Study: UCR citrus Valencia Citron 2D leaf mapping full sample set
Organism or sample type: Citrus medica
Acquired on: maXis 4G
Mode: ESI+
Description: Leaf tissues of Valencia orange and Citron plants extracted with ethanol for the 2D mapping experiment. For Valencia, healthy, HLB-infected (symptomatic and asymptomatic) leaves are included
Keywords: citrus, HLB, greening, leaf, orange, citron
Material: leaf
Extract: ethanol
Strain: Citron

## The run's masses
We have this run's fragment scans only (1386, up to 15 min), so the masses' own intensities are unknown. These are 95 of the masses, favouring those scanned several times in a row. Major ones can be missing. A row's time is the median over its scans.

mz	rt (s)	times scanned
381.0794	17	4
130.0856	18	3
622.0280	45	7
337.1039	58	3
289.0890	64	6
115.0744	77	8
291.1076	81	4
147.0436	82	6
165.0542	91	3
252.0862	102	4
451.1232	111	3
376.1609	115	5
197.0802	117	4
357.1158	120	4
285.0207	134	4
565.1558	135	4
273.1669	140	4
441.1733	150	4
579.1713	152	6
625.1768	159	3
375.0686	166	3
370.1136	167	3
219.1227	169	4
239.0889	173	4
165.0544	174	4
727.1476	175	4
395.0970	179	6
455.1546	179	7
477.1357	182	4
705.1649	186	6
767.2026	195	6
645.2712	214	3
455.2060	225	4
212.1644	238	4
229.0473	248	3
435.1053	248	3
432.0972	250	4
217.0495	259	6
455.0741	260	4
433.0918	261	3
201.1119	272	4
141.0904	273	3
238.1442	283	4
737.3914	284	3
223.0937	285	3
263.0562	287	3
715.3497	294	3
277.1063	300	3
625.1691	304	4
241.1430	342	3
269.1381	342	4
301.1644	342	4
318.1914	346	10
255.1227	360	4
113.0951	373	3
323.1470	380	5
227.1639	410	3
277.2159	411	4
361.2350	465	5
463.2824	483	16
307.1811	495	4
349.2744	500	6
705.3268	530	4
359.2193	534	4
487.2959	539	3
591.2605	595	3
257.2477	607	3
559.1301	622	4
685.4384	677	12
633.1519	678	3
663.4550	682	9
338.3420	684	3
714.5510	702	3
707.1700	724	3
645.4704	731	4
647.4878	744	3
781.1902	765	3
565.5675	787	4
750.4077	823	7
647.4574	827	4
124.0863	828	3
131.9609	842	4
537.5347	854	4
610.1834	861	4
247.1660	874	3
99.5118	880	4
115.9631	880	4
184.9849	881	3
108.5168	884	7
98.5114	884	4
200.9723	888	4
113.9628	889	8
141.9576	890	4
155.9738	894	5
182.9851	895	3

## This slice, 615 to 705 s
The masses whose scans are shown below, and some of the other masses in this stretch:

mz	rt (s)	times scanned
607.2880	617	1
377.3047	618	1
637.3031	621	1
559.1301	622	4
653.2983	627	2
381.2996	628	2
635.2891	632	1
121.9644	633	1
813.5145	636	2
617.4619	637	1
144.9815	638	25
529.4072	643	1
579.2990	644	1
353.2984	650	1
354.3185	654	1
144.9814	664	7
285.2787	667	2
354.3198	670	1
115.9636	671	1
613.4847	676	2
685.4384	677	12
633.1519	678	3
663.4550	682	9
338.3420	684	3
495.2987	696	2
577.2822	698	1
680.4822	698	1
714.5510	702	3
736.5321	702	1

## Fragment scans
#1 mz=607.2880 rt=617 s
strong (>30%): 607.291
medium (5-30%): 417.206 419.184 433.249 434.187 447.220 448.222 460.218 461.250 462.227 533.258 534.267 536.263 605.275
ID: Tentative composition C36H39N4O5+. A better scan would help confirm this. Estimated probability 0.75.
Chance of each structure for C36H38N4O5 [M+H]+:
0.13 C=CC1=C(C)C2=NC1=CC1=NC(=CC3=NC(=Cc4[nH]c(c(=C(C)O)c4C)=C2)C(C)=C3CCC(=O)OC)C(CCC(=O)OC)=C1C
0.12 C=CC1=C(C)C2=NC1=Cc1[nH]c(c(=C(C)O)c1C)=CC1=NC(=CC3=NC(=C2)C(C)=C3CCC(=O)OC)C(CCC(=O)OC)=C1C
0.07 C=Cc1c(C)c2cc3[nH]c(c(C)c3C=C)c(=O)c3nc(cc4[nH]c(cc1[nH]2)c(C)c4CCC(=O)OC)C(CCC(=O)OC)=C3C
0.06 C=Cc1c(C)c2cc3nc(cc4[nH]c(cc5nc(cc1[nH]2)C1(C)OC51C=C)c(C)c4CCC(=O)OC)C(CCC(=O)OC)=C3C
0.04 C=CC1=C(C)C2=NC1=CC1=C(O)C(C)(C=C)C(=CC3=NC(=CC4=NC(=C2)C(C)=C4CCC(=O)OC)C(CCC(=O)OC)=C3C)N1
0.58 none of these
Peak assignments:
607.291 C36H39N4O5+ (precursor)
534.267 C35H36NO4+ (CH3N3O lost)
462.227 C28H32NO5+
460.218 C27H30N3O4+
448.222 C26H30N3O4+
447.220 C29H27N4O+

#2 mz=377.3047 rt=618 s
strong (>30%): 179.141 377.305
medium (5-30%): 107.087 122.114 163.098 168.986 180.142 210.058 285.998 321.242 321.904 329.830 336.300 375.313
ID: Tentative composition C24H41O3+. A better scan would help confirm this.

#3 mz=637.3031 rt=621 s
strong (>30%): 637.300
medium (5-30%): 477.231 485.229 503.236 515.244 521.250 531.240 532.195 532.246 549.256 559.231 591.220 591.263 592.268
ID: Tentative composition C37H41N4O6+. A better scan would help confirm this. Estimated probability 0.78.
Chance of each structure for C37H40N4O6 [M+H]+:
0.15 C=Cc1c2[nH]c(c1C)C=C1NC(=C3c4[nH]c(c(C)c4C(=O)C3C(=O)OC)C=c3[nH]c(c(C=O)c3CC)=C2)C(CCC(=O)OCC)C1C
0.08 CCOC(=O)C=Cc1c(C)c2cc3cc(C)c(cc4nc(cc5nc(cc1[nH]2)C(C)=C5CCC(=O)OC)C(CCC(=O)OC)=C4C)[nH]3
0.07 CCOC(=O)C=Cc1c(C)c2cc3nc(cc4nc(cc5cc(C)c(cc1[nH]2)[nH]5)C(C)=C4CCC(=O)OC)C(CCC(=O)OC)=C3C
0.70 none of these
Peak assignments:
637.300 C37H41N4O6+ (precursor)
591.263 C35H35N4O5+ (C2H6O lost)
559.231 C34H31N4O4+
531.240 C33H31N4O3+

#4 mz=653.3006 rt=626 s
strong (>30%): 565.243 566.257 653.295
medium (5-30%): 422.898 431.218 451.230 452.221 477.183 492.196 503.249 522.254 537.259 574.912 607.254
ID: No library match. Ranked ion formulas (unconfirmed): C40H42N2NaO5+, score 0.18. Precursor loses C2H6O to 607.254.

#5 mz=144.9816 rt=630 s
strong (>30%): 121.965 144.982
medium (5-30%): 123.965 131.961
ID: Reads as inorganic or metal-containing ion. Estimated probability 0.80.

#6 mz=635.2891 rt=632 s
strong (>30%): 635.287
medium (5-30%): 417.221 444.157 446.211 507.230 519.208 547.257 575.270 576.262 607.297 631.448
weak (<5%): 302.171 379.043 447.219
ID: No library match. No confident formula. Precursor loses C2H4O2 to 575.270.

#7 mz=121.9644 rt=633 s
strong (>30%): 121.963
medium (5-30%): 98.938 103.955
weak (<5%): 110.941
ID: Reads as inorganic or metal-containing ion. Estimated probability 0.80.

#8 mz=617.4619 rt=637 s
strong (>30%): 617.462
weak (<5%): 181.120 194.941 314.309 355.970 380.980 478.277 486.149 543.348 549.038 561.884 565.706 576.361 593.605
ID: Tentative composition C32H66NaO9+. Another ion of the same compound would help confirm this.

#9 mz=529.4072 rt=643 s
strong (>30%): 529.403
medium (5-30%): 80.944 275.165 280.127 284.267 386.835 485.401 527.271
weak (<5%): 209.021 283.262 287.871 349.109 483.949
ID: Tentative composition C28H58NaO7+. Another ion of the same compound would help confirm this.

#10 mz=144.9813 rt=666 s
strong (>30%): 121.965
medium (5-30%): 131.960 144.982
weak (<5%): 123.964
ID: Reads as inorganic or metal-containing ion. Estimated probability 0.80.

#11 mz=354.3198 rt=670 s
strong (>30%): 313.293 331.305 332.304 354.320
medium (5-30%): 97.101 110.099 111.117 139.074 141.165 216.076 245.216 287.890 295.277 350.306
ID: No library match. No confident formula.

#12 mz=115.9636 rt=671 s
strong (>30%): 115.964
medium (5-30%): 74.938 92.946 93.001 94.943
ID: Reads as inorganic or metal-containing ion. A better scan would help confirm this. Estimated probability 0.77.

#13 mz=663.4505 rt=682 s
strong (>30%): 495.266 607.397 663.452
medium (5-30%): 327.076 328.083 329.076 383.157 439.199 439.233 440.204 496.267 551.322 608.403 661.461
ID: Likely formula C42H63O4P ([M+H]+, ion C42H64O4P+).

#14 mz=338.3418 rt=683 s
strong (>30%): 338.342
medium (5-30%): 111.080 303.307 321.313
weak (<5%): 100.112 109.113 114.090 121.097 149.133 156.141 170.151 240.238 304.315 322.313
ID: Likely the lipid FA 22:1 amide (C22H43NO, [M+H]+).

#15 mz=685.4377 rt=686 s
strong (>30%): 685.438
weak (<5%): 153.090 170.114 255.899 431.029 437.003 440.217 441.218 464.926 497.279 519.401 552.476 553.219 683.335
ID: The ion is C42H63NaO4P+. Another ion of the same compound would help confirm this.

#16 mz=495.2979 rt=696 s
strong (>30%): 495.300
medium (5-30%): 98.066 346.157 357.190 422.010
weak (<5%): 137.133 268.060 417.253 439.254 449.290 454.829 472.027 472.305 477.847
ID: The ion is C29H45NaO3P+. Another ion of the same compound would help confirm this.

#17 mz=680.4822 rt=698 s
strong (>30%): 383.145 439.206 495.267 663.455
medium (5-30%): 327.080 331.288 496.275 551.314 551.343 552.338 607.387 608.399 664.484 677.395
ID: Tentative composition C42H67NO4P+. Another ion of the same compound would help confirm this. Estimated probability 0.83.
Peak assignments:
663.455 C42H64O4P+ (NH3 lost)
607.387 C38H56O4P+ (C4H11N lost)
495.267 C30H40O4P+

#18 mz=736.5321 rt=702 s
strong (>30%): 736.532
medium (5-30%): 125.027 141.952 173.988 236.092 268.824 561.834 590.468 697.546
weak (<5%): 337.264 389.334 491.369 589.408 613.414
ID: The ion is C40H75NNaO9+. Another ion of the same compound would help confirm this. Estimated probability 0.93.
Peak assignments:
736.532 C40H75NNaO9+ (precursor)
589.408 C33H58NaO7+
236.092 C12H14NO4+

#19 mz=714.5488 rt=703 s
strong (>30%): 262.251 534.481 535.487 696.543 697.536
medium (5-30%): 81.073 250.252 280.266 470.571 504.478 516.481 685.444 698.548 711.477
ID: Tentatively the lipid HexCer 34:2;O3 (C40H75NO9, [M+H]+). Estimated probability 0.56.
Peak assignments:
696.543 C40H74NO8+ (H2O lost)
535.487 C38H63O+
504.478 C33H62NO2+
262.251 C18H32N+
250.252 C17H32N+

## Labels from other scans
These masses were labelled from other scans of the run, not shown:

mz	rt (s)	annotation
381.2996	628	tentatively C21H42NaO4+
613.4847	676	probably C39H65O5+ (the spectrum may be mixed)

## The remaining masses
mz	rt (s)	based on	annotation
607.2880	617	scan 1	tentatively C36H39N4O5+
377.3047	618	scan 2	tentatively C24H41O3+
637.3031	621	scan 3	tentatively C37H41N4O6+
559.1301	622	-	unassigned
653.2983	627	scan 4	unassigned
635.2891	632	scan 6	unassigned
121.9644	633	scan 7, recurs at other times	probably an inorganic or metal-containing ion (perhaps background, or a peak's tail)
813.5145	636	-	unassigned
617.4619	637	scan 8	tentatively C32H66NaO9+
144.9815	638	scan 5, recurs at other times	probably an inorganic or metal-containing ion (perhaps background, or a peak's tail)
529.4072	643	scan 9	tentatively C28H58NaO7+
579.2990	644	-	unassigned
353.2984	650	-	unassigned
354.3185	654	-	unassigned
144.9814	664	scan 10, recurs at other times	probably an inorganic or metal-containing ion (perhaps background, or a peak's tail)
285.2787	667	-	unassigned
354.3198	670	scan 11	unassigned
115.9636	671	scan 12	probably an inorganic or metal-containing ion
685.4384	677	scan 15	probably C42H63NaO4P+
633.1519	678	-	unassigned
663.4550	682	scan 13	probably C42H63O4P [M+H]+
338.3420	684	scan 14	likely FA 22:1 amide, C22H43NO [M+H]+, usually a lab contaminant
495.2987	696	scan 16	probably C29H45NaO3P+
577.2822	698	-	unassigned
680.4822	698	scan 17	tentatively C42H67NO4P+
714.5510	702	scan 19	tentatively HexCer 34:2;O3, C40H75NO9 [M+H]+
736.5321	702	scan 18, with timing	probably [M+Na]+ of the molecule that gives 714.5510 (tentatively HexCer 34:2;O3)

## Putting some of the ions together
- At 702 s, 2 masses probably come from one molecule, tentatively HexCer 34:2;O3 (C40H75NO9): 714.5510 [M+H]+ and 736.5321 [M+Na]+.